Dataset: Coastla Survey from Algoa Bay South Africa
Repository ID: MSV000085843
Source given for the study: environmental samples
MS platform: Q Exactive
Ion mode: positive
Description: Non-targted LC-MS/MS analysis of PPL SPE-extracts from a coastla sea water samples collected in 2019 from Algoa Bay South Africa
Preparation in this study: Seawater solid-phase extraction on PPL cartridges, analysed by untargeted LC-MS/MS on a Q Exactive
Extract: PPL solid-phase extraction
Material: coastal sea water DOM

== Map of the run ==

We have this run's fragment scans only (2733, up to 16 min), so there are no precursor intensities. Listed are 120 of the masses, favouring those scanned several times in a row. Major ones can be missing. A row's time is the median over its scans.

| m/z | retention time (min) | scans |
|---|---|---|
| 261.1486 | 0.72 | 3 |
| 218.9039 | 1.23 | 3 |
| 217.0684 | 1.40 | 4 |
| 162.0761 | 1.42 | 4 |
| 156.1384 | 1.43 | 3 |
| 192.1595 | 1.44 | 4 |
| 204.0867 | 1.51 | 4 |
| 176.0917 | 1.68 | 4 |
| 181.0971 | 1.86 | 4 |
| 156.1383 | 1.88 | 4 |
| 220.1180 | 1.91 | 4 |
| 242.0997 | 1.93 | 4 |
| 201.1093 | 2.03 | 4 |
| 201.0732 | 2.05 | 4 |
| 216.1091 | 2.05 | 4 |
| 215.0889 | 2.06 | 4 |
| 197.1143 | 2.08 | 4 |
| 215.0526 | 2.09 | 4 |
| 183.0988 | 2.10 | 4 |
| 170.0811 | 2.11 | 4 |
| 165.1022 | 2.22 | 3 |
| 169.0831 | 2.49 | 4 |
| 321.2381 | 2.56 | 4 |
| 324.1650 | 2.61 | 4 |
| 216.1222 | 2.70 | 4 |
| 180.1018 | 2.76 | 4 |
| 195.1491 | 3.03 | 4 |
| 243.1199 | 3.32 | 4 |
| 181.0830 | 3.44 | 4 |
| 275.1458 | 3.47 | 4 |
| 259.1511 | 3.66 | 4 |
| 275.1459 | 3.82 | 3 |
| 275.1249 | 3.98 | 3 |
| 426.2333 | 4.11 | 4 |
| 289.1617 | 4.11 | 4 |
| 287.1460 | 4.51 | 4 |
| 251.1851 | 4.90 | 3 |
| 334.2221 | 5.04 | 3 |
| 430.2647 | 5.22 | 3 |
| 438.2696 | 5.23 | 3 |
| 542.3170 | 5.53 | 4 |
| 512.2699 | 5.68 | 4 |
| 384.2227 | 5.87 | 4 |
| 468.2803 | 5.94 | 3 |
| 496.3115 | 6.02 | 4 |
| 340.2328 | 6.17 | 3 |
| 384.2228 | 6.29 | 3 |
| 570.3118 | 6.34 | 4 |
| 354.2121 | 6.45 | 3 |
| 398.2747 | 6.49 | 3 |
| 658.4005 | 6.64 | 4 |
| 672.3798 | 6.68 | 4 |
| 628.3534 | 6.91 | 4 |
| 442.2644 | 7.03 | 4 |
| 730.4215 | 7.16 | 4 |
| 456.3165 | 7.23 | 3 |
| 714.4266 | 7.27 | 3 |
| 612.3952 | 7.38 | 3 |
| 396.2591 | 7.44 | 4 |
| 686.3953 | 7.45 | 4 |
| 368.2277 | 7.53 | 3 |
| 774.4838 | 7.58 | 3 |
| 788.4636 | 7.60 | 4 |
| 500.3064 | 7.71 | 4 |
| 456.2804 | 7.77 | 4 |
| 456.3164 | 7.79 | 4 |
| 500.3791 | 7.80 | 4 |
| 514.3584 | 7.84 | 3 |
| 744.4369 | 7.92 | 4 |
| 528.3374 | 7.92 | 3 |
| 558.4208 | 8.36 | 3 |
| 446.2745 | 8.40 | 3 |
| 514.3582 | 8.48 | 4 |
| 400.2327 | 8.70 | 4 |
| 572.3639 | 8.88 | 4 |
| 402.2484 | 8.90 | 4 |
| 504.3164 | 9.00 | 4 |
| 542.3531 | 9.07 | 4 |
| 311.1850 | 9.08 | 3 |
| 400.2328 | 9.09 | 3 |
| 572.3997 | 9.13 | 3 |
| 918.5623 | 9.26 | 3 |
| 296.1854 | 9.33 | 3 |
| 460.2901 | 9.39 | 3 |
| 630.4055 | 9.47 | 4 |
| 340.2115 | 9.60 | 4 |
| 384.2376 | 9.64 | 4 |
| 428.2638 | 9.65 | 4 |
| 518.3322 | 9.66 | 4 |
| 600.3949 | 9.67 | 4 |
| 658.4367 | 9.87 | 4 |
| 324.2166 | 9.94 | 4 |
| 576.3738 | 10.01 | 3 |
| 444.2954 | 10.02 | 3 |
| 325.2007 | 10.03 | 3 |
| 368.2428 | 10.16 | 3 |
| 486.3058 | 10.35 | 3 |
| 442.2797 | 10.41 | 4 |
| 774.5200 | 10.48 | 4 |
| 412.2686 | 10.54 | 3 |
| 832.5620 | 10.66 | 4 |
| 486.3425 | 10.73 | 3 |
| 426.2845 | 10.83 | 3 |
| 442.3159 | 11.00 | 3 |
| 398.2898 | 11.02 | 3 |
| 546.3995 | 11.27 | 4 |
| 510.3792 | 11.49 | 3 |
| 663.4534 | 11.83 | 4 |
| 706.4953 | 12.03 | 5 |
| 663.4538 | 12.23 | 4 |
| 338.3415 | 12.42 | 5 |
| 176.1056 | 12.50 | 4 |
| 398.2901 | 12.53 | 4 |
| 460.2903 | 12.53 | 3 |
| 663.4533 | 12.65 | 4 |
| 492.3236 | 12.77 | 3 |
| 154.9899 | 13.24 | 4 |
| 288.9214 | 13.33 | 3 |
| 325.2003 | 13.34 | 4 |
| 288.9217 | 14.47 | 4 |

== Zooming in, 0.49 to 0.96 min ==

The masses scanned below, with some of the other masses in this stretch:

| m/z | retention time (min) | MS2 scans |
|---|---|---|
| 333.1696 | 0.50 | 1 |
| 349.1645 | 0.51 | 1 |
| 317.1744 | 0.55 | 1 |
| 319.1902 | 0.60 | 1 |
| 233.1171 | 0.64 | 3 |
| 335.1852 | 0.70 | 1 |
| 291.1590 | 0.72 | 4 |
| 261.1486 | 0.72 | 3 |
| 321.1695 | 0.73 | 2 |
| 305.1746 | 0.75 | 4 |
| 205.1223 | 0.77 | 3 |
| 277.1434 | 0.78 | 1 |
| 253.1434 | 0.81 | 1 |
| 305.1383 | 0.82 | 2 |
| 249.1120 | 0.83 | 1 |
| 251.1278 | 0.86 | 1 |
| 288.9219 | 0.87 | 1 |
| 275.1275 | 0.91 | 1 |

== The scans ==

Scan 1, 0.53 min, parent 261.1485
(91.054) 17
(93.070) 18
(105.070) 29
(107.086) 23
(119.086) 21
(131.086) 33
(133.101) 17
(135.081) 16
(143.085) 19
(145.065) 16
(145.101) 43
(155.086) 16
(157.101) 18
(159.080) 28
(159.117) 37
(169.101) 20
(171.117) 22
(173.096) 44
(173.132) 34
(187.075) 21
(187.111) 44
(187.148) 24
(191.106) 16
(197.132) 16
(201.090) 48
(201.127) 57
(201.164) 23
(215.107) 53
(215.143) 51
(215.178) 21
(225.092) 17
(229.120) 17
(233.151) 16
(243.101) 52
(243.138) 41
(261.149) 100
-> Composition C16H21O3+; not identified further.
Peaks: 91.054 C7H7+; 93.070 C7H9+; 105.070 C8H9+; 107.086 C8H11+; 119.086 C9H11+; 131.086 C10H11+; 133.101 C10H13+; 135.081 C9H11O+; 143.085 C11H11+; 145.065 C10H9O+; 145.101 C11H13+; 155.086 C12H11+; 157.101 C12H13+; 159.080 C11H11O+; 159.117 C12H15+; 169.101 C13H13+ loss of C3H8O3; 171.117 C13H15+ loss of C3H6O3; 173.096 C12H13O+ loss of C4H8O2; 173.132 C13H17+ loss of C3H4O3; 187.075 C12H11O2+ loss of C4H10O; 187.111 C13H15O+ loss of C3H6O2; 187.148 C14H19+ loss of C2H2O3; 191.106 C12H15O2+ loss of C4H6O; 197.132 C15H17+ loss of CH2O2 + H2O; 201.090 C13H13O2+ loss of C3H8O; 201.127 C14H17O+ loss of C2H4O2; 215.107 C14H15O2+ loss of C2H6O; 215.143 C15H19O+ loss of CH2O2; 243.138 C16H19O2+ loss of H2O; 261.149 C16H21O3+ precursor

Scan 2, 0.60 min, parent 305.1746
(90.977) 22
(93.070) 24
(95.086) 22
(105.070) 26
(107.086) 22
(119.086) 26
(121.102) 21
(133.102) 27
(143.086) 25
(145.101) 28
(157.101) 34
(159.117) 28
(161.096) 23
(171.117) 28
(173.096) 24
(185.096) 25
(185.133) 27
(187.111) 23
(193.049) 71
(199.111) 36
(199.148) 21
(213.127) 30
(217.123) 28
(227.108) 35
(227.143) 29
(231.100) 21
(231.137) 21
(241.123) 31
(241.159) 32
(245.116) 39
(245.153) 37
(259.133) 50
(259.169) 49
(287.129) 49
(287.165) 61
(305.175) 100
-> Composition C18H25O4+; not identified further.
Possible structures for C18H24O4 [M+H]+ (probability): C=C1CCC(C2CC(=O)OC2=O)C(=O)CCC2C1CC2(C)C, p=34%; CC1CCC2C3=C1C(=O)OC3(O)C1(C)CC(=O)CC1CC2C, p=4%; something else, p=62%
Peaks: 93.070 C7H9+; 95.086 C7H11+; 105.070 C8H9+; 107.086 C8H11+; 119.086 C9H11+; 121.102 C9H13+; 133.102 C10H13+; 143.086 C11H11+; 145.101 C11H13+; 157.101 C12H13+; 159.117 C12H15+; 161.096 C11H13O+; 171.117 C13H15+; 173.096 C12H13O+; 185.096 C13H13O+; 185.133 C14H17+; 187.111 C13H15O+; 193.049 C10H9O4+; 199.111 C14H15O+; 199.148 C15H19+; 213.127 C15H17O+ loss of C3H8O3; 217.123 C14H17O2+ loss of C4H8O2; 227.108 C15H15O2+; 227.143 C16H19O+ loss of C2H6O3; 241.123 C16H17O2+; 241.159 C17H21O+ loss of CH2O2 + H2O; 245.153 C16H21O2+ loss of C2H4O2; 259.133 C16H19O3+ loss of C2H6O; 259.169 C17H23O2+ loss of CH2O2; 287.165 C18H23O3+ loss of H2O; 305.175 C18H25O4+ precursor

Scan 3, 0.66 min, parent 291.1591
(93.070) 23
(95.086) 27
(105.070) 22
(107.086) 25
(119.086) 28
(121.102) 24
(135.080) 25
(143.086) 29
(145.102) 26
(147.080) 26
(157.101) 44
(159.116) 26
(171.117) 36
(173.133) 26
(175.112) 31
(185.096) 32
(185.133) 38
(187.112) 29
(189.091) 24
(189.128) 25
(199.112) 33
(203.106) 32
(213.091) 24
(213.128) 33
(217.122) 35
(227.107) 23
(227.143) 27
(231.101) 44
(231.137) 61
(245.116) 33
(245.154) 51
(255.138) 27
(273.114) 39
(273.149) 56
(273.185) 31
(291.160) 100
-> Composition C17H23O4+; not identified further.
Peaks: 93.070 C7H9+; 95.086 C7H11+; 105.070 C8H9+; 107.086 C8H11+; 119.086 C9H11+; 121.102 C9H13+; 135.080 C9H11O+; 143.086 C11H11+; 145.102 C11H13+; 147.080 C10H11O+; 157.101 C12H13+; 159.116 C12H15+; 171.117 C13H15+; 173.133 C13H17+; 175.112 C12H15O+; 185.096 C13H13O+; 185.133 C14H17+; 187.112 C13H15O+; 189.091 C12H13O2+; 189.128 C13H17O+; 199.112 C14H15O+ loss of C3H8O3; 203.106 C13H15O2+ loss of C4H8O2; 213.091 C14H13O2+; 213.128 C15H17O+ loss of C2H6O3; 217.122 C14H17O2+ loss of C3H6O2; 227.107 C15H15O2+; 227.143 C16H19O+ loss of CH2O2 + H2O; 231.101 C14H15O3+ loss of C3H8O; 231.137 C15H19O2+ loss of C2H4O2; 245.154 C16H21O2+ loss of CH2O2; 255.138 C17H19O2+ loss of 2 H2O; 273.149 C17H21O3+ loss of H2O; 291.160 C17H23O4+ precursor

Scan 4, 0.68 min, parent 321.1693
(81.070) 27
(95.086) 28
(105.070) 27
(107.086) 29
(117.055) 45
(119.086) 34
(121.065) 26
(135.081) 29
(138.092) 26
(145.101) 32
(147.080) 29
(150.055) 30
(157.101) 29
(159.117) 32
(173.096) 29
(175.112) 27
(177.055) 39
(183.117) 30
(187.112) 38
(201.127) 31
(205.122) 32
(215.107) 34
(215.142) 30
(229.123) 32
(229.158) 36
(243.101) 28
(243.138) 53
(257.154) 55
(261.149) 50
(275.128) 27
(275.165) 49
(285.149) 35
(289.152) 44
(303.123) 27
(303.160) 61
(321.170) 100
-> Composition C18H25O5+; not identified further.
Peaks: 81.070 C6H9+; 95.086 C7H11+; 105.070 C8H9+; 107.086 C8H11+; 117.055 C5H9O3+; 119.086 C9H11+; 121.065 C8H9O+; 135.081 C9H11O+; 145.101 C11H13+; 147.080 C10H11O+; 157.101 C12H13+; 159.117 C12H15+; 173.096 C12H13O+; 175.112 C12H15O+; 177.055 C10H9O3+; 183.117 C14H15+; 187.112 C13H15O+; 201.127 C14H17O+; 205.122 C13H17O2+; 215.107 C14H15O2+; 229.123 C15H17O2+ loss of C3H8O3; 229.158 C16H21O+ loss of C2H4O4; 243.101 C15H15O3+; 243.138 C16H19O2+ loss of C2H6O3; 257.154 C17H21O2+ loss of CH2O2 + H2O; 261.149 C16H21O3+ loss of C2H4O2; 275.128 C16H19O4+ loss of C2H6O; 275.165 C17H23O3+ loss of CH2O2; 285.149 C18H21O3+ loss of 2 H2O; 303.160 C18H23O4+ loss of H2O; 321.170 C18H25O5+ precursor

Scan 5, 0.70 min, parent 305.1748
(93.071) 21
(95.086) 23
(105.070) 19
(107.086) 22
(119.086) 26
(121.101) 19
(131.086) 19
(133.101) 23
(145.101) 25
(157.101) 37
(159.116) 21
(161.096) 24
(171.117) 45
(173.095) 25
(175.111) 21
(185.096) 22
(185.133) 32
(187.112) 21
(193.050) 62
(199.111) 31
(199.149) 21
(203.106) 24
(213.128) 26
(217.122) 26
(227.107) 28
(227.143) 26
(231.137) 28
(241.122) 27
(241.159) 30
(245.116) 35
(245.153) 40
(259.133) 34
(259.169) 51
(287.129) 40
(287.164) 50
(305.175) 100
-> Composition C18H25O4+; not identified further.
Peaks: 93.071 C7H9+; 95.086 C7H11+; 105.070 C8H9+; 107.086 C8H11+; 119.086 C9H11+; 121.101 C9H13+; 131.086 C10H11+; 133.101 C10H13+; 145.101 C11H13+; 157.101 C12H13+; 159.116 C12H15+; 161.096 C11H13O+; 171.117 C13H15+; 173.095 C12H13O+; 175.111 C12H15O+; 185.096 C13H13O+; 185.133 C14H17+; 187.112 C13H15O+; 193.050 C10H9O4+; 199.111 C14H15O+; 199.149 C15H19+; 203.106 C13H15O2+; 213.128 C15H17O+ loss of C3H8O3; 217.122 C14H17O2+ loss of C4H8O2; 227.107 C15H15O2+; 227.143 C16H19O+ loss of C2H6O3; 231.137 C15H19O2+ loss of C3H6O2; 241.122 C16H17O2+; 241.159 C17H21O+ loss of CH2O2 + H2O; 245.116 C15H17O3+ loss of C3H8O; 245.153 C16H21O2+ loss of C2H4O2; 259.133 C16H19O3+ loss of C2H6O; 259.169 C17H23O2+ loss of CH2O2; 287.164 C18H23O3+ loss of H2O; 305.175 C18H25O4+ precursor

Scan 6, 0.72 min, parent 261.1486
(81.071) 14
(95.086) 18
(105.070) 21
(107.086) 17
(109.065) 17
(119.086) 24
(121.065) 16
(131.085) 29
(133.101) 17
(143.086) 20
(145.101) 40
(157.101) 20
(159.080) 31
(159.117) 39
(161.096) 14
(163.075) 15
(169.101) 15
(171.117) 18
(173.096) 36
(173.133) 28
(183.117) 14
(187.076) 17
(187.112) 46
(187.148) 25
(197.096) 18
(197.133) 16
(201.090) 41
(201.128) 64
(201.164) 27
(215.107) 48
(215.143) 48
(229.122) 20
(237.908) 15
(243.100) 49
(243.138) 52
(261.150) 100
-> Composition C16H21O3+; not identified further.
Peaks: 81.071 C6H9+; 95.086 C7H11+; 105.070 C8H9+; 107.086 C8H11+; 109.065 C7H9O+; 119.086 C9H11+; 121.065 C8H9O+; 131.085 C10H11+; 133.101 C10H13+; 143.086 C11H11+; 145.101 C11H13+; 157.101 C12H13+; 159.080 C11H11O+; 159.117 C12H15+; 161.096 C11H13O+; 163.075 C10H11O2+ loss of C6H10O; 169.101 C13H13+ loss of C3H8O3; 171.117 C13H15+ loss of C3H6O3; 173.096 C12H13O+ loss of C4H8O2; 173.133 C13H17+ loss of C3H4O3; 183.117 C14H15+ loss of C2H6O3; 187.076 C12H11O2+ loss of C4H10O; 187.112 C13H15O+ loss of C3H6O2; 187.148 C14H19+ loss of C2H2O3; 197.096 C14H13O+; 197.133 C15H17+ loss of CH2O2 + H2O; 201.090 C13H13O2+ loss of C3H8O; 201.128 C14H17O+ loss of C2H4O2; 215.107 C14H15O2+ loss of C2H6O; 215.143 C15H19O+ loss of CH2O2; 229.122 C15H17O2+ loss of CH4O; 243.138 C16H19O2+ loss of H2O; 261.150 C16H21O3+ precursor

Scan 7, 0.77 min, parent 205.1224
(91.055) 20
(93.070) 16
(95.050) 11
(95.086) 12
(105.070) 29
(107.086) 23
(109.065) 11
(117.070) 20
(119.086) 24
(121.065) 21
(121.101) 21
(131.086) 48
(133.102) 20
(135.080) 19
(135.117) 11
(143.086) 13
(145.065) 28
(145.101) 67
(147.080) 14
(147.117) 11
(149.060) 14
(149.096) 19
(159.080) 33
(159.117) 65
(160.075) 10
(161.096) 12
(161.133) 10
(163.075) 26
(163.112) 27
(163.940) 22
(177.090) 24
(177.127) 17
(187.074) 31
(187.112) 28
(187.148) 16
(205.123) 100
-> Composition C13H17O2+; not identified further.
Peaks: 91.055 C7H7+; 93.070 C7H9+; 95.050 C6H7O+; 95.086 C7H11+; 105.070 C8H9+; 107.086 C8H11+ loss of C5H6O2; 109.065 C7H9O+ loss of C6H8O; 117.070 C9H9+ loss of C4H8O2; 119.086 C9H11+ loss of C4H6O2; 121.065 C8H9O+ loss of C5H8O; 121.101 C9H13+ loss of C4H4O2; 131.086 C10H11+ loss of C3H6O2; 133.102 C10H13+ loss of C3H4O2; 135.080 C9H11O+ loss of C4H6O; 135.117 C10H15+ loss of C3H2O2; 143.086 C11H11+ loss of C2H6O2; 145.065 C10H9O+ loss of C3H8O; 145.101 C11H13+ loss of C2H4O2; 147.080 C10H11O+ loss of C3H6O; 147.117 C11H15+ loss of C2H2O2; 149.060 C9H9O2+ loss of C4H8; 149.096 C10H13O+ loss of C3H4O; 159.080 C11H11O+ loss of C2H6O; 159.117 C12H15+ loss of CH2O2; 161.096 C11H13O+ loss of C2H4O; 161.133 C12H17+ loss of CO2; 163.075 C10H11O2+ loss of C3H6; 163.112 C11H15O+ loss of C2H2O; 177.127 C12H17O+ loss of CO; 187.112 C13H15O+ loss of H2O; 205.123 C13H17O2+ precursor

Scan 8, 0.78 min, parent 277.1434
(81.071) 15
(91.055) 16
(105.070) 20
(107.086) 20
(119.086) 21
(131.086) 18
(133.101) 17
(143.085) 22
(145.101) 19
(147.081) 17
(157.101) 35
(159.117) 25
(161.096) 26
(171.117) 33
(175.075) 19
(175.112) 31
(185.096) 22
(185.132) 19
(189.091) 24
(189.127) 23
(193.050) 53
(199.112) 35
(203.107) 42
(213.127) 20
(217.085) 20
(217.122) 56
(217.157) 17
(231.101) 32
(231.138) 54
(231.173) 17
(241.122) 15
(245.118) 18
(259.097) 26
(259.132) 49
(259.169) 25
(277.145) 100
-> Composition C16H21O4+; not identified further.
Peaks: 81.071 C6H9+; 91.055 C7H7+; 105.070 C8H9+; 107.086 C8H11+; 119.086 C9H11+; 131.086 C10H11+; 133.101 C10H13+; 143.085 C11H11+; 145.101 C11H13+; 147.081 C10H11O+; 157.101 C12H13+; 159.117 C12H15+; 161.096 C11H13O+; 171.117 C13H15+; 175.075 C11H11O2+; 175.112 C12H15O+; 185.096 C13H13O+ loss of C3H8O3; 185.132 C14H17+ loss of C2H4O4; 189.091 C12H13O2+ loss of C4H8O2; 189.127 C13H17O+ loss of C3H4O3; 193.050 C10H9O4+ loss of C6H12; 199.112 C14H15O+ loss of C2H6O3; 203.107 C13H15O2+ loss of C3H6O2; 213.127 C15H17O+ loss of CH2O2 + H2O; 217.122 C14H17O2+ loss of C2H4O2; 231.101 C14H15O3+ loss of C2H6O; 231.138 C15H19O2+ loss of CH2O2; 241.122 C16H17O2+ loss of 2 H2O; 245.118 C15H17O3+ loss of CH4O; 259.132 C16H19O3+ loss of H2O; 277.145 C16H21O4+ precursor

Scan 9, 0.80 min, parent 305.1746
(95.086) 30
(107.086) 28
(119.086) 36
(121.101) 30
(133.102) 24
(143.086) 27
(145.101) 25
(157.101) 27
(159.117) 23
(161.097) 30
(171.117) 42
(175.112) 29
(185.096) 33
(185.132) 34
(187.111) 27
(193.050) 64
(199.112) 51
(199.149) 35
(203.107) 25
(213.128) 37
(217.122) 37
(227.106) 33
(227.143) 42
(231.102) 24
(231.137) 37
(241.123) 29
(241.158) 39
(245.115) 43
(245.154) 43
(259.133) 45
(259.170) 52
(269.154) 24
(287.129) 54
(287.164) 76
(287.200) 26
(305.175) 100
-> Composition C18H25O4+; not identified further.
Peaks: 95.086 C7H11+; 107.086 C8H11+; 119.086 C9H11+; 121.101 C9H13+; 133.102 C10H13+; 143.086 C11H11+; 145.101 C11H13+; 157.101 C12H13+; 159.117 C12H15+; 161.097 C11H13O+; 171.117 C13H15+; 175.112 C12H15O+; 185.096 C13H13O+; 185.132 C14H17+; 187.111 C13H15O+; 193.050 C10H9O4+; 199.112 C14H15O+; 199.149 C15H19+; 203.107 C13H15O2+; 213.128 C15H17O+ loss of C3H8O3; 217.122 C14H17O2+ loss of C4H8O2; 227.106 C15H15O2+; 227.143 C16H19O+ loss of C2H6O3; 231.102 C14H15O3+ loss of C4H10O; 231.137 C15H19O2+ loss of C3H6O2; 241.123 C16H17O2+; 241.158 C17H21O+ loss of CH2O2 + H2O; 245.154 C16H21O2+ loss of C2H4O2; 259.133 C16H19O3+ loss of C2H6O; 259.170 C17H23O2+ loss of CH2O2; 269.154 C18H21O2+ loss of 2 H2O; 287.164 C18H23O3+ loss of H2O; 305.175 C18H25O4+ precursor

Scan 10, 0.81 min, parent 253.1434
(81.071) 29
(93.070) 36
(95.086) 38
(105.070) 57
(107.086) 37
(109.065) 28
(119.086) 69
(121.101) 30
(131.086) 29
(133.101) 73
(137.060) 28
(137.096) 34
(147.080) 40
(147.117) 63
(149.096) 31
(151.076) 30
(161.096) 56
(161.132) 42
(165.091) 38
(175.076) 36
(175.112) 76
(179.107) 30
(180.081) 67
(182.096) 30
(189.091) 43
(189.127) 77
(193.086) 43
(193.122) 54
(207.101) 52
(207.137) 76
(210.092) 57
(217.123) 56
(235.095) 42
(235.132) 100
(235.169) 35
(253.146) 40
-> Level 3: related to the [M+H-H2O]+ ion of artemisinin, CC1CCC2C(C)C(=O)OC3OC4(C)CCC1C32OO4, with -C (-12.0000 Da). Ion formula C14H21O4+. Treat the relationship as a lead only.
Peaks: 81.071 C6H9+; 93.070 C7H9+; 95.086 C7H11+; 105.070 C8H9+; 107.086 C8H11+; 109.065 C7H9O+; 119.086 C9H11+; 121.101 C9H13+; 131.086 C10H11+; 133.101 C10H13+; 137.096 C9H13O+; 147.080 C10H11O+; 147.117 C11H15+; 149.096 C10H13O+; 151.076 C9H11O2+; 161.096 C11H13O+ loss of C3H8O3; 161.132 C12H17+ loss of C2H4O4; 165.091 C10H13O2+ loss of C4H8O2; 175.112 C12H15O+ loss of C2H6O3; 179.107 C11H15O2+ loss of C3H6O2; 189.091 C12H13O2+; 189.127 C13H17O+ loss of CH2O2 + H2O; 193.122 C12H17O2+ loss of C2H4O2; 207.101 C12H15O3+ loss of C2H6O; 207.137 C13H19O2+ loss of CH2O2; 217.123 C14H17O2+ loss of 2 H2O; 235.132 C14H19O3+ loss of H2O; 253.146 C14H21O4+ precursor

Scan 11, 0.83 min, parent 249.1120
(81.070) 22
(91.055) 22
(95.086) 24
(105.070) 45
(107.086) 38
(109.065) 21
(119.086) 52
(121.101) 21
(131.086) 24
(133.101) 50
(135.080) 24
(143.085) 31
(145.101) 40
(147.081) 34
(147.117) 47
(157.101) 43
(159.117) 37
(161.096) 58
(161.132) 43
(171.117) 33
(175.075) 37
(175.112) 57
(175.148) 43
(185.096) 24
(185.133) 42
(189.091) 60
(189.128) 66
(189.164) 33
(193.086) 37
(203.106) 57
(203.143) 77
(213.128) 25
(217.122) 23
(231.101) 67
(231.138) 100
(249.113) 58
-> Composition C14H17O4+; not identified further.
Peaks: 81.070 C6H9+; 91.055 C7H7+; 95.086 C7H11+; 105.070 C8H9+; 107.086 C8H11+; 109.065 C7H9O+; 119.086 C9H11+; 121.101 C9H13+; 131.086 C10H11+; 133.101 C10H13+; 135.080 C9H11O+; 143.085 C11H11+; 145.101 C11H13+; 147.081 C10H11O+; 147.117 C11H15+; 157.101 C12H13+ loss of C2H4O4; 159.117 C12H15+ loss of C2H2O4; 161.096 C11H13O+ loss of C3H4O3; 161.132 C12H17+ loss of C2O4; 171.117 C13H15+ loss of CH2O4; 175.075 C11H11O2+ loss of C3H6O2; 175.112 C12H15O+ loss of C2H2O3; 185.096 C13H13O+ loss of CH2O2 + H2O; 189.091 C12H13O2+ loss of C2H4O2; 193.086 C11H13O3+ loss of C3H4O; 203.106 C13H15O2+ loss of CH2O2; 231.101 C14H15O3+ loss of H2O; 249.113 C14H17O4+ precursor

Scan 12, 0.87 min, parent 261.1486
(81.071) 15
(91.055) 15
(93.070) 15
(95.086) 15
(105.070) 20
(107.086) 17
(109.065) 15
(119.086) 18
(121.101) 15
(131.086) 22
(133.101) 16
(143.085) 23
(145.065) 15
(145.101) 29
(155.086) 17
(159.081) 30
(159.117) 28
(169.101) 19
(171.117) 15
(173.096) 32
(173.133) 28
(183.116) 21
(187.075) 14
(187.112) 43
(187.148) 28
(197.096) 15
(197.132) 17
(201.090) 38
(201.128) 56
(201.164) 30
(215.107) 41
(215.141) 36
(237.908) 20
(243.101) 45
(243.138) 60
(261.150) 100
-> Composition C16H21O3+; not identified further.
Peaks: 81.071 C6H9+; 91.055 C7H7+; 93.070 C7H9+; 95.086 C7H11+; 105.070 C8H9+; 107.086 C8H11+; 109.065 C7H9O+; 119.086 C9H11+; 121.101 C9H13+; 131.086 C10H11+; 133.101 C10H13+; 143.085 C11H11+; 145.065 C10H9O+; 145.101 C11H13+; 155.086 C12H11+; 159.081 C11H11O+; 159.117 C12H15+; 169.101 C13H13+ loss of C3H8O3; 171.117 C13H15+ loss of C3H6O3; 173.096 C12H13O+ loss of C4H8O2; 173.133 C13H17+ loss of C3H4O3; 183.116 C14H15+ loss of C2H6O3; 187.075 C12H11O2+ loss of C4H10O; 187.112 C13H15O+ loss of C3H6O2; 187.148 C14H19+ loss of C2H2O3; 197.096 C14H13O+; 197.132 C15H17+ loss of CH2O2 + H2O; 201.128 C14H17O+ loss of C2H4O2; 215.107 C14H15O2+ loss of C2H6O; 243.138 C16H19O2+ loss of H2O; 261.150 C16H21O3+ precursor

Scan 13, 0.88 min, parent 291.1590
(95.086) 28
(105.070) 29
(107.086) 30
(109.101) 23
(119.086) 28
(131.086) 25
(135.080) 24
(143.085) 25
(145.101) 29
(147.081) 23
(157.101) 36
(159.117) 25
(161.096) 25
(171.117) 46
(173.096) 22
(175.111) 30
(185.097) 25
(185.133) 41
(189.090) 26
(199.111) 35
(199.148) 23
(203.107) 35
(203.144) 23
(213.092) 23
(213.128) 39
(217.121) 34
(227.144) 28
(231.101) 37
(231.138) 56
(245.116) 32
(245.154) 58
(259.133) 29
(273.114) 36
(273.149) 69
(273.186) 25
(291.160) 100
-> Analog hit: parthenolide | C=C1C(=O)OC2C1CCC(C)=CCCC1(C)OC21 | [M+H]+ | delta +42.0106 | +C2H2O. Ion C17H23O4+, neutral C17H22O4. The link is tentative.
Peaks: 95.086 C7H11+; 105.070 C8H9+; 107.086 C8H11+; 109.101 C8H13+; 119.086 C9H11+; 131.086 C10H11+; 135.080 C9H11O+; 143.085 C11H11+; 145.101 C11H13+; 147.081 C10H11O+; 157.101 C12H13+; 159.117 C12H15+; 161.096 C11H13O+; 171.117 C13H15+; 173.096 C12H13O+; 175.111 C12H15O+; 185.097 C13H13O+; 185.133 C14H17+; 199.111 C14H15O+ loss of C3H8O3; 203.107 C13H15O2+ loss of C4H8O2; 203.144 C14H19O+ loss of C3H4O3; 213.128 C15H17O+ loss of C2H6O3; 217.121 C14H17O2+ loss of C3H6O2; 227.144 C16H19O+ loss of CH2O2 + H2O; 231.101 C14H15O3+ loss of C3H8O; 231.138 C15H19O2+ loss of C2H4O2; 245.154 C16H21O2+ loss of CH2O2; 273.149 C17H21O3+ loss of H2O; 291.160 C17H23O4+ precursor

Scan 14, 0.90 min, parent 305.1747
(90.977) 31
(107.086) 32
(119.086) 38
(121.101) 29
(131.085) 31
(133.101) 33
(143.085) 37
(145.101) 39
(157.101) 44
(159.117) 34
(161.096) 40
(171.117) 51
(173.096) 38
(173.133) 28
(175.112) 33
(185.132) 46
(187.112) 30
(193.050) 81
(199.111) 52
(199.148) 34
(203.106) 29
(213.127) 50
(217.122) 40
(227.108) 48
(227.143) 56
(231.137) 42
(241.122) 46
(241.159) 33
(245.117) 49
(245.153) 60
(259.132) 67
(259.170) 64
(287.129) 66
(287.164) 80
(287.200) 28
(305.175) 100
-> Composition C18H25O4+; not identified further.
Peaks: 107.086 C8H11+; 119.086 C9H11+; 121.101 C9H13+; 131.085 C10H11+; 133.101 C10H13+; 143.085 C11H11+; 145.101 C11H13+; 157.101 C12H13+; 159.117 C12H15+; 161.096 C11H13O+; 171.117 C13H15+; 173.096 C12H13O+; 173.133 C13H17+; 175.112 C12H15O+; 185.132 C14H17+; 187.112 C13H15O+; 193.050 C10H9O4+; 199.111 C14H15O+; 199.148 C15H19+; 203.106 C13H15O2+; 213.127 C15H17O+ loss of C3H8O3; 217.122 C14H17O2+ loss of C4H8O2; 227.108 C15H15O2+; 227.143 C16H19O+ loss of C2H6O3; 231.137 C15H19O2+ loss of C3H6O2; 241.122 C16H17O2+; 241.159 C17H21O+ loss of CH2O2 + H2O; 245.117 C15H17O3+ loss of C3H8O; 245.153 C16H21O2+ loss of C2H4O2; 259.132 C16H19O3+ loss of C2H6O; 259.170 C17H23O2+ loss of CH2O2; 287.164 C18H23O3+ loss of H2O; 305.175 C18H25O4+ precursor

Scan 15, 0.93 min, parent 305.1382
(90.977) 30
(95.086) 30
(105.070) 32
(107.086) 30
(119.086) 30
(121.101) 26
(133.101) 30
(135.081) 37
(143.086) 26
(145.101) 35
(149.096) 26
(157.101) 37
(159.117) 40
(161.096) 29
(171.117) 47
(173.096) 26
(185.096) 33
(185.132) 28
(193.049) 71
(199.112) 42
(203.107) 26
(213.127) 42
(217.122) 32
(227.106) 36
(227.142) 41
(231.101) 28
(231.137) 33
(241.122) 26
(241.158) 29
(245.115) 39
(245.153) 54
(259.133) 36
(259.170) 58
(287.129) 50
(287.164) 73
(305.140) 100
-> Ion formula probably C17H21O5+. This spectrum alone may not be enough to confirm it.
Peaks: 95.086 C7H11+; 105.070 C8H9+; 107.086 C8H11+; 119.086 C9H11+; 121.101 C9H13+; 133.101 C10H13+; 135.081 C9H11O+; 143.086 C11H11+; 145.101 C11H13+; 149.096 C10H13O+; 157.101 C12H13+; 159.117 C12H15+; 161.096 C11H13O+; 171.117 C13H15+; 173.096 C12H13O+; 185.096 C13H13O+; 185.132 C14H17+; 193.049 C10H9O4+; 199.112 C14H15O+; 203.107 C13H15O2+; 213.127 C15H17O+ loss of C2H4O4; 217.122 C14H17O2+ loss of C3H4O3; 227.106 C15H15O2+ loss of C2H6O3; 227.142 C16H19O+ loss of CH2O4; 231.101 C14H15O3+ loss of C3H6O2; 231.137 C15H19O2+ loss of C2H2O3; 241.122 C16H17O2+ loss of CH2O2 + H2O; 259.133 C16H19O3+ loss of CH2O2; 287.129 C17H19O4+ loss of H2O; 305.140 C17H21O5+ precursor

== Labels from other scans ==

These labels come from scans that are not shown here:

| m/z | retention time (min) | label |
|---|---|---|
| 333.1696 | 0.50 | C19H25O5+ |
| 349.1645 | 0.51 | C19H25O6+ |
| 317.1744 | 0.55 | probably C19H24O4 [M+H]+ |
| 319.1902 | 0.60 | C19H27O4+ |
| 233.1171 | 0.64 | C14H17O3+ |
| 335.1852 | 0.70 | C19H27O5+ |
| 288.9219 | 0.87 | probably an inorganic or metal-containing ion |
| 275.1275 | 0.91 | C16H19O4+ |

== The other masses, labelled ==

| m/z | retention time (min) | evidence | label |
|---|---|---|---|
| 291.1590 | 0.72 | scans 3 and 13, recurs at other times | probably C17H22O4 [M+H]+ (perhaps background, or a peak's tail) |
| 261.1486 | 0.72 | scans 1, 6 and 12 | C16H21O3+ |
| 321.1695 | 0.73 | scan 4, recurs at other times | C18H25O5+ (perhaps background, or a peak's tail) |
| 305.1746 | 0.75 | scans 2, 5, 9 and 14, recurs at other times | C18H25O4+ (perhaps background, or a peak's tail) |
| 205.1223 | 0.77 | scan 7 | C13H17O2+ |
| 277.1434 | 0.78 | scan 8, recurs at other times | C16H21O4+ (perhaps background, or a peak's tail) |
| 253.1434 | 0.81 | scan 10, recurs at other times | C14H21O4+ (perhaps background, or a peak's tail) |
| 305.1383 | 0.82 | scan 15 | tentatively C17H21O5+ |
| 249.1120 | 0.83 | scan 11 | C14H17O4+ |
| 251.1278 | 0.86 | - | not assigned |